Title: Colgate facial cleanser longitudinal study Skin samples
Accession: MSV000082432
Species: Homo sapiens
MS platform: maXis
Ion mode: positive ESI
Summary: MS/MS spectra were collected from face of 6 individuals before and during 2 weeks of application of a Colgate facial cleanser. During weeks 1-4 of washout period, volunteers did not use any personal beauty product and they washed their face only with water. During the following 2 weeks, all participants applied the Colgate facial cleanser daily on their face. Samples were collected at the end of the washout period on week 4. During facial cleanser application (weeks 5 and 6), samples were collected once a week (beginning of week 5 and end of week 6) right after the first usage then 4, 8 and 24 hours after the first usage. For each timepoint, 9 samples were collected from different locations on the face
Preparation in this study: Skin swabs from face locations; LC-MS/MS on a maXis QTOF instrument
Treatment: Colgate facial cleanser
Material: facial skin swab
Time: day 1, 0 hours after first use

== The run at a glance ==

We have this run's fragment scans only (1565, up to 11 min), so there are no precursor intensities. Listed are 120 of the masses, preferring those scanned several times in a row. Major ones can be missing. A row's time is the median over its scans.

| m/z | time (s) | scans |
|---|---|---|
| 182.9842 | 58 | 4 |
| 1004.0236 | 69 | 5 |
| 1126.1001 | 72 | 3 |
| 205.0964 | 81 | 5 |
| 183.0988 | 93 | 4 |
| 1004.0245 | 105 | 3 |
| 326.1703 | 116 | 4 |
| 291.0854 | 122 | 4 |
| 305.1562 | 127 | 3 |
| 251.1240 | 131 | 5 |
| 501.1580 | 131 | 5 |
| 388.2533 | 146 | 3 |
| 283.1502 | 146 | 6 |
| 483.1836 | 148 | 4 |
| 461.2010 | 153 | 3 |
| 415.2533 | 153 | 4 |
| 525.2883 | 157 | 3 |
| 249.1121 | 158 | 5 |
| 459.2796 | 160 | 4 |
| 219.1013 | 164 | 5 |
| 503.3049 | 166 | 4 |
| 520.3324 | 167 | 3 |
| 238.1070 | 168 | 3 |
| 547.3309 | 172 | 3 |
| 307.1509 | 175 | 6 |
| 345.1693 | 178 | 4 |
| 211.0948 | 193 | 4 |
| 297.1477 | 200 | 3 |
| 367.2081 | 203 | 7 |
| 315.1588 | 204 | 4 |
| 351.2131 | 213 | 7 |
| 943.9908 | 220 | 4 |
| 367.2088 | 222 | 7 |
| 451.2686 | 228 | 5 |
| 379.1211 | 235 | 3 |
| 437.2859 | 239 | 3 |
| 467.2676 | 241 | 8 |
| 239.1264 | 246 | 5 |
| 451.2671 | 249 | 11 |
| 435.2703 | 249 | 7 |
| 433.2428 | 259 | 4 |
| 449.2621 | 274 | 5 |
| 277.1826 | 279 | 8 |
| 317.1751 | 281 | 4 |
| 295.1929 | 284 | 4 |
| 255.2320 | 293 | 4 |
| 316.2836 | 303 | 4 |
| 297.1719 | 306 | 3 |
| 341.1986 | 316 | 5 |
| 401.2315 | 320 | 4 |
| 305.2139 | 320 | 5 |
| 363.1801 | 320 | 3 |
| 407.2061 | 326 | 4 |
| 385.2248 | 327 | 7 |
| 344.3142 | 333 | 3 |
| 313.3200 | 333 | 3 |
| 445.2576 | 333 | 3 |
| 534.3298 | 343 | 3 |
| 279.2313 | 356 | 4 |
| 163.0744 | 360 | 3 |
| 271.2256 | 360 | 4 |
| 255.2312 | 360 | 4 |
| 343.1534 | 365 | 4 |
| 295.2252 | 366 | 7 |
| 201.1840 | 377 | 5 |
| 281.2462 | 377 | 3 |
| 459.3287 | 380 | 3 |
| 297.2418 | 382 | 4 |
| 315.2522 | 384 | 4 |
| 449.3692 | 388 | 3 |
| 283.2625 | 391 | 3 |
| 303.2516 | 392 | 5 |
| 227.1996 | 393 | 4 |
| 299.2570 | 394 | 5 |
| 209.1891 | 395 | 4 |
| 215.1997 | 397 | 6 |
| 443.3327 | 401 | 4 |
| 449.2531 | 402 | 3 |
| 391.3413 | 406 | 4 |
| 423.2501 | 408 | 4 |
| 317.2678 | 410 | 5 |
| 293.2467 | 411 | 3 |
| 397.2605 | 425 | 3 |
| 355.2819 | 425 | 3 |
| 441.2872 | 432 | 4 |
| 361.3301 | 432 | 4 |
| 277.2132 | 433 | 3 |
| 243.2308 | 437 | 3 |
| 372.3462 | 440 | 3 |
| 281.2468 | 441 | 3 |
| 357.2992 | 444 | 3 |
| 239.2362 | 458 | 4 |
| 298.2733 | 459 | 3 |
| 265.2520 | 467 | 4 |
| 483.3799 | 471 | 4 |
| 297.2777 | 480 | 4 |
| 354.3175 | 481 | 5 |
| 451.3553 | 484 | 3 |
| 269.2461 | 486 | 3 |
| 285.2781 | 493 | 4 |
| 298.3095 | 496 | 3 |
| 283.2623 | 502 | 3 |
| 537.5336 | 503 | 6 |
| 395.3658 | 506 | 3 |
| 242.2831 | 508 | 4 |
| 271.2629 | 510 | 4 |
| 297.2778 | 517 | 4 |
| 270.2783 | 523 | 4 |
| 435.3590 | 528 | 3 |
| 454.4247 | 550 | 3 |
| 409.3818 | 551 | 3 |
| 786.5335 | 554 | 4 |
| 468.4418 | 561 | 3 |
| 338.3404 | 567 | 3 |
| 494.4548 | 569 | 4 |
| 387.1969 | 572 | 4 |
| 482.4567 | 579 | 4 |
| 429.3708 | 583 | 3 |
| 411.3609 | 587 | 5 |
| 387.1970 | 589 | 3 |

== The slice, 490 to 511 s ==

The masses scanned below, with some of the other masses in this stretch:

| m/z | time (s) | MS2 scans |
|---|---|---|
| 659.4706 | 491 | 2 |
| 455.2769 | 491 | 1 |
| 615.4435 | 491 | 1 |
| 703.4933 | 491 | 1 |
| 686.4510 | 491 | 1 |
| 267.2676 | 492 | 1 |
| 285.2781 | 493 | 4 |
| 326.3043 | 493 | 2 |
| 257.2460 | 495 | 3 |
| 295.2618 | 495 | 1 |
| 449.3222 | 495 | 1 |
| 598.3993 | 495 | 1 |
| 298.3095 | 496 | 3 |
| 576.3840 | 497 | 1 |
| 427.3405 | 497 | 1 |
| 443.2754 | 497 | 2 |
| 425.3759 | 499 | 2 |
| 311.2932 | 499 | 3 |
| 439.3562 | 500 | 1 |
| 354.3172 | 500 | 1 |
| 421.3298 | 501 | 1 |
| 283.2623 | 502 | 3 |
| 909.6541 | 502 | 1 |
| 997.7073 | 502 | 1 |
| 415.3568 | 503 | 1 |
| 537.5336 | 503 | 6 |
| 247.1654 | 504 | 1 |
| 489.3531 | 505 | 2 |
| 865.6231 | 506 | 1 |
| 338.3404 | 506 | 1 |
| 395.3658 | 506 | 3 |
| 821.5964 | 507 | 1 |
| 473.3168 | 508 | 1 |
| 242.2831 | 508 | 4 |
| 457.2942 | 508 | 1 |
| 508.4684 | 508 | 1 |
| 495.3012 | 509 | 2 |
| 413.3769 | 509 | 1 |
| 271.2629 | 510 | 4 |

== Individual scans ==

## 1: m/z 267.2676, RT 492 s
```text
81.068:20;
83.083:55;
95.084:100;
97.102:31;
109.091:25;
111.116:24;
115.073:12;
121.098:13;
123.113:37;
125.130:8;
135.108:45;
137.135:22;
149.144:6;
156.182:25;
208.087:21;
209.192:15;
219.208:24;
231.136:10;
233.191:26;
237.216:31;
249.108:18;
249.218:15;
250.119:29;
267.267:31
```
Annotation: C18H35O+; most likely C18H34O as [M+H]+. No structure assigned. Much of the strong signal is not assigned to this ion.

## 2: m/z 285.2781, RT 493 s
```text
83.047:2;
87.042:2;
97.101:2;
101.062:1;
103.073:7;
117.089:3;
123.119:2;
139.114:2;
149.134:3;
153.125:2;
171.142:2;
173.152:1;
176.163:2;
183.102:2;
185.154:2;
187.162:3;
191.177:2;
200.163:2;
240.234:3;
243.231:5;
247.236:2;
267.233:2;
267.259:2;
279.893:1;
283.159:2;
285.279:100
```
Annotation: Ion formula probably C18H37O2+.

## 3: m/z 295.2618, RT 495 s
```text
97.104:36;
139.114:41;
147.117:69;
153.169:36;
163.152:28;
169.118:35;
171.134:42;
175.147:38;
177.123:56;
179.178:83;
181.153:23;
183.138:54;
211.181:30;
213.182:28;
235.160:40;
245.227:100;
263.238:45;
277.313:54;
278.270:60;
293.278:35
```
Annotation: C19H35O2+; most likely C19H34O2 as [M+H]+. No structure assigned. Much of the strong signal is not assigned to this ion.

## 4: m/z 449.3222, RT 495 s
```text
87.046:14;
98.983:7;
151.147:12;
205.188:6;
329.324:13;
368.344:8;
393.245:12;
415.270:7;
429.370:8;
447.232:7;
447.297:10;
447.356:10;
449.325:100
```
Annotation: Ion formula probably C25H46NaO5+. Another ion of the same compound would help confirm this.

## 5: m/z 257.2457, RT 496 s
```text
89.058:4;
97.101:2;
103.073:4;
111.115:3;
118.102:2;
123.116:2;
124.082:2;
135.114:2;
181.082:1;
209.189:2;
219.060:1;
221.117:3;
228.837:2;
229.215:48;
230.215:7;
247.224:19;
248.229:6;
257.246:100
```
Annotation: Tentatively Ethyl myristate, CCCCCCCCCCCCCC(=O)OCC or a related isomer (C16H32O2, [M+H]+). Likely class: Fatty Acyls. This scan alone may not settle the call.
Fragment ions: 97.101: C7H13+; 229.215: C14H29O2+ loss of C2H4; 257.246: precursor

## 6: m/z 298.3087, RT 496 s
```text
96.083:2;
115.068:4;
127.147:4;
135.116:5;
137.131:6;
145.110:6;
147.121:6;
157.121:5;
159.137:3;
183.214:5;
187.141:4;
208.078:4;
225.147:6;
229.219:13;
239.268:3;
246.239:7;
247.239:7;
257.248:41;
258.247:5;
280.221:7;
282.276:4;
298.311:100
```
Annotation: Composition C19H40NO+; not identified further. This scan alone may not settle the call.

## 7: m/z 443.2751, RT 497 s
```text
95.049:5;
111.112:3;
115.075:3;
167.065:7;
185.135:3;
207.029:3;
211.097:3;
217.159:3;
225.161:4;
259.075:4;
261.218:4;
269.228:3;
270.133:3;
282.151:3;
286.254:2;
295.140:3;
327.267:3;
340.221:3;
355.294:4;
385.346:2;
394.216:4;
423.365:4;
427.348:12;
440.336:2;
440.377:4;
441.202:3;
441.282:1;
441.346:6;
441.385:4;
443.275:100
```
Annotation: Ion formula probably C25H40NaO5+. Another ion of the same compound would help confirm this.

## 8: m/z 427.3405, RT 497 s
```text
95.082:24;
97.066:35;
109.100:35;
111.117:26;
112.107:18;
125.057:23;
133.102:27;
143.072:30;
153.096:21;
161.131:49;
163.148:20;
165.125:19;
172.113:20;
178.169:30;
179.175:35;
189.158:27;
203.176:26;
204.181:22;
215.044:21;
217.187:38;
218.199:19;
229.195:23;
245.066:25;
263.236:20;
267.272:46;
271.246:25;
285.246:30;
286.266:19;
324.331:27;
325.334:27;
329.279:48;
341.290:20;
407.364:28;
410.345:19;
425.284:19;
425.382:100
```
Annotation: Ion formula probably C25H47O5+. This scan alone may not settle the call. Much of the strong signal is not assigned to this ion.

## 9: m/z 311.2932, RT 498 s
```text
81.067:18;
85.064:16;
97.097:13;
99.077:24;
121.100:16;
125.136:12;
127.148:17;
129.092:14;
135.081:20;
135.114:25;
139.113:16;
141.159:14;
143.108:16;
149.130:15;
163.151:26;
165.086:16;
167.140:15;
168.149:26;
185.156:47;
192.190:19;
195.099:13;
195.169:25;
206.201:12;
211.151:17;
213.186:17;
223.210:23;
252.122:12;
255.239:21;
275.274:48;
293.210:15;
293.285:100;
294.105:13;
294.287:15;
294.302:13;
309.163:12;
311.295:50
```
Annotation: Composition C20H39O2+; not identified further.

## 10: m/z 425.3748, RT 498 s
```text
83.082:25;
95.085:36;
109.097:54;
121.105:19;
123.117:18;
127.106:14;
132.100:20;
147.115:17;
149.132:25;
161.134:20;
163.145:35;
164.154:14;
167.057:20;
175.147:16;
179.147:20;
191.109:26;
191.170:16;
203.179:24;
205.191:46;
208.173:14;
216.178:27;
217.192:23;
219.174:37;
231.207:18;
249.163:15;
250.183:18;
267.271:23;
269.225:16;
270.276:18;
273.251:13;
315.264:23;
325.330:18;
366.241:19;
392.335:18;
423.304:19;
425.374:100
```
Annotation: Composition C30H49O+; not identified further. This scan alone may not settle the call. Much of the strong signal is not assigned to this ion.

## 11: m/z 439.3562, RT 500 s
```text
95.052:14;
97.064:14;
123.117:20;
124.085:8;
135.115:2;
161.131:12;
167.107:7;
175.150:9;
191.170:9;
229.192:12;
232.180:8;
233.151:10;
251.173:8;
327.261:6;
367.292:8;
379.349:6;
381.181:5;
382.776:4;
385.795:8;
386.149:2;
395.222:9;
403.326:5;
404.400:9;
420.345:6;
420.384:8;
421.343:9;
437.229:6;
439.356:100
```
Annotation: C30H47O2+; most likely C30H46O2 as [M+H]+. No structure assigned.

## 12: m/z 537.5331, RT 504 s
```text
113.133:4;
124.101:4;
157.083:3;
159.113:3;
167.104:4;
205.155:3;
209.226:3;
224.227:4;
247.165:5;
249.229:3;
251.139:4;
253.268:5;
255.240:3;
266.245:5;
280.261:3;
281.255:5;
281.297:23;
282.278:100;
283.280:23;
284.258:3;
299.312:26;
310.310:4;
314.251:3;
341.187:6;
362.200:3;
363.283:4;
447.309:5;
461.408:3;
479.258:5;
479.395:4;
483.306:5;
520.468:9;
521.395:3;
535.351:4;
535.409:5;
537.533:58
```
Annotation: C34H69N2O2+; most likely C34H68N2O2 as [M+H]+. No structure assigned. This scan alone may not settle the call.
Chance of each structure for C34H68N2O2 [M+H]+: N-[2-(hexadecanoylamino)ethyl]hexadecanamide, CCCCCCCCCCCCCCCC(=O)NCCNC(=O)CCCCCCCCCCCCCCC, p=0.21; 2-hexyl-N-[2-(2-hexyldecanoylamino)ethyl]decanamide, CCCCCCCCC(CCCCCC)C(=O)NCCNC(=O)C(CCCCCC)CCCCCCCC, p=0.03; none of these, p=0.76
Fragment ions: 282.278: C18H36NO+; 537.533: precursor

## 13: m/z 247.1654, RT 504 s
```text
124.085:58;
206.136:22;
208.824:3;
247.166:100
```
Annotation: Composition C12H19N6+; not identified further. This scan alone may not settle the call.

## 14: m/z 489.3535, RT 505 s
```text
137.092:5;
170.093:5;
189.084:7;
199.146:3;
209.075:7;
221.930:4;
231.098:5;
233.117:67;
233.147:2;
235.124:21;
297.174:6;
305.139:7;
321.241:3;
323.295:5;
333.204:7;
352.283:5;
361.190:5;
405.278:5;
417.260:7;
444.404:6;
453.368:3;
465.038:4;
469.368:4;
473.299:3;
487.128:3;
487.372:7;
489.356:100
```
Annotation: Ion formula probably C30H49O5+. This scan alone may not settle the call.
Fragment ions: 199.146: C15H19+; 233.117: C14H17O3+; 305.139: C17H21O5+; 323.295: C21H39O2+; 333.204: C20H29O4+; 405.278: C28H37O2+; 417.260: C25H37O5+ loss of C5H12; 489.356: precursor

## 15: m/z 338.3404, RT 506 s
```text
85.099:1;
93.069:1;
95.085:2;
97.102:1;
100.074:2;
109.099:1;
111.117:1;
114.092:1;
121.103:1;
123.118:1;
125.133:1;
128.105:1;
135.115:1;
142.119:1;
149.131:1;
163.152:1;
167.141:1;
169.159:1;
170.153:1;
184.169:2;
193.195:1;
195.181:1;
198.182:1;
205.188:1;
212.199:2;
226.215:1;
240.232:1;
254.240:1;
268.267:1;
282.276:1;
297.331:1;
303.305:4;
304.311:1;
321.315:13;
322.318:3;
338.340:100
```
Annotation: C22H44NO+; most likely C22H43NO as [M+H]+. No structure assigned. Likely class: Fatty Acyls.
Fragment ions: 93.069: C7H9+; 95.085: C7H11+; 97.102: C7H13+; 111.117: C8H15+; 114.092: C6H12NO+; 125.133: C9H17+; 169.159: C11H21O+; 170.153: C10H20NO+; 184.169: C11H22NO+; 193.195: C14H25+; 212.199: C13H26NO+; 226.215: C14H28NO+; 240.232: C15H30NO+ loss of C7H14; 303.305: C22H39+ loss of H2O + NH3; 321.315: C22H41O+ loss of NH3; 338.340: precursor

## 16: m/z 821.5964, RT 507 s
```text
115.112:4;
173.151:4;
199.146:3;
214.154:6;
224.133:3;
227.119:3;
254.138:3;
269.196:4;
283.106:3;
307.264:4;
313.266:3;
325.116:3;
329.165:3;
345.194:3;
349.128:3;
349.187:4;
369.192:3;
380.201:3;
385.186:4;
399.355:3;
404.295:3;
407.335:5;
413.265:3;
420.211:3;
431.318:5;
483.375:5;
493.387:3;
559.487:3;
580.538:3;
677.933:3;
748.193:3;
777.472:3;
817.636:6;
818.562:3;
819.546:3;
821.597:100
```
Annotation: Ion formula probably C42H86NaO13+. Another ion of the same compound would help confirm this.

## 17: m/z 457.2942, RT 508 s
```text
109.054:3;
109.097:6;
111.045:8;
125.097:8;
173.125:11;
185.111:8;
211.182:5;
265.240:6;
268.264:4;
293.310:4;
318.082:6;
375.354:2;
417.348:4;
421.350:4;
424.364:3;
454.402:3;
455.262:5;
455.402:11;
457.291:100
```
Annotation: Ion formula probably C26H42NaO5+. Another ion of the same compound would help confirm this.

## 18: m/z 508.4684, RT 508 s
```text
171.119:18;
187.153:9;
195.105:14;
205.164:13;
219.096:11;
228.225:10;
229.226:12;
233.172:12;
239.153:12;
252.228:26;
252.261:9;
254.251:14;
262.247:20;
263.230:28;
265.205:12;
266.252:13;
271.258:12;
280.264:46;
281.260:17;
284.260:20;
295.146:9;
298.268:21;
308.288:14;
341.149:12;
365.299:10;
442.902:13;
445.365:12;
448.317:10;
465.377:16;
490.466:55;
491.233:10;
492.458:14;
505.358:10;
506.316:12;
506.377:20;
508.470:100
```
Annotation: Composition C32H62NO3+; not identified further. This scan alone may not settle the call. Much of the strong signal is not assigned to this ion.

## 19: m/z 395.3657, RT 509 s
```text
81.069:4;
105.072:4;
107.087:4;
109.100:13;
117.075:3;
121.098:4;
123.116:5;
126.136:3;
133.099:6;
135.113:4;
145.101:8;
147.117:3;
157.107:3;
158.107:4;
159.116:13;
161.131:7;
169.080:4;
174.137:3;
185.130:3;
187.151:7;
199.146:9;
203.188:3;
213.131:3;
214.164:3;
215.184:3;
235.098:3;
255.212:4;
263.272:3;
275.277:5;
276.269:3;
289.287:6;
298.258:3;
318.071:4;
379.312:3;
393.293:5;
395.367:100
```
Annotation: Ion formula probably C29H47+.

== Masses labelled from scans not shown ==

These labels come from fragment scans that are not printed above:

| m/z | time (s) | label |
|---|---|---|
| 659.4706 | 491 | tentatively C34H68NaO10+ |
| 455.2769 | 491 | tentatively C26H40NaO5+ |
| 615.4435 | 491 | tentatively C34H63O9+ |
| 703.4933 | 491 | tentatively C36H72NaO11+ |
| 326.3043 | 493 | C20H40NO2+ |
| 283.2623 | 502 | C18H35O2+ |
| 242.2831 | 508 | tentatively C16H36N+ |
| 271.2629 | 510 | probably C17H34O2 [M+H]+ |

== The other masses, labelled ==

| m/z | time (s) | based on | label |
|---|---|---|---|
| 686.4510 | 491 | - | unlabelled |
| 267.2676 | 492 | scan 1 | probably C18H34O [M+H]+ (the spectrum may be mixed) |
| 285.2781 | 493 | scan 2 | tentatively C18H37O2+ |
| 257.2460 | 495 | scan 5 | tentatively Ethyl myristate or an isomer, C16H32O2 [M+H]+ |
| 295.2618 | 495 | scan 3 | probably C19H34O2 [M+H]+ (the spectrum may be mixed) |
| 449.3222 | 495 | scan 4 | tentatively C25H46NaO5+ |
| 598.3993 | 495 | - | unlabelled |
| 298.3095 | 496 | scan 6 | probably C19H40NO+ |
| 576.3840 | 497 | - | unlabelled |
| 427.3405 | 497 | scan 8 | tentatively C25H47O5+ (the spectrum may be mixed) |
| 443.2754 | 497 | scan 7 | tentatively C25H40NaO5+ |
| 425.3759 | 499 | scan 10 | probably C30H49O+ (the spectrum may be mixed) |
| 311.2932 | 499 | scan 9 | probably C20H39O2+ |
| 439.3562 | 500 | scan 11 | probably C30H46O2 [M+H]+ |
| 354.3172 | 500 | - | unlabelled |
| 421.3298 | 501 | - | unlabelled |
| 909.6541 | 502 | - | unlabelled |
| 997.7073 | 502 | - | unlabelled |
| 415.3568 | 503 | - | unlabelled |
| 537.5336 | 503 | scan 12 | probably C34H68N2O2 [M+H]+ |
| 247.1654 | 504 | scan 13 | probably C12H19N6+ |
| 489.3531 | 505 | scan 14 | tentatively C30H49O5+ |
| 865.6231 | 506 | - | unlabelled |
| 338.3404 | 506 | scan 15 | probably C22H43NO [M+H]+ |
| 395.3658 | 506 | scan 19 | tentatively C29H47+ |
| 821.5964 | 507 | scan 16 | tentatively C42H86NaO13+ |
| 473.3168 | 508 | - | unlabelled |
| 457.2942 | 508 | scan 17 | tentatively C26H42NaO5+ |
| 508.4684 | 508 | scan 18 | probably C32H62NO3+ (the spectrum may be mixed) |
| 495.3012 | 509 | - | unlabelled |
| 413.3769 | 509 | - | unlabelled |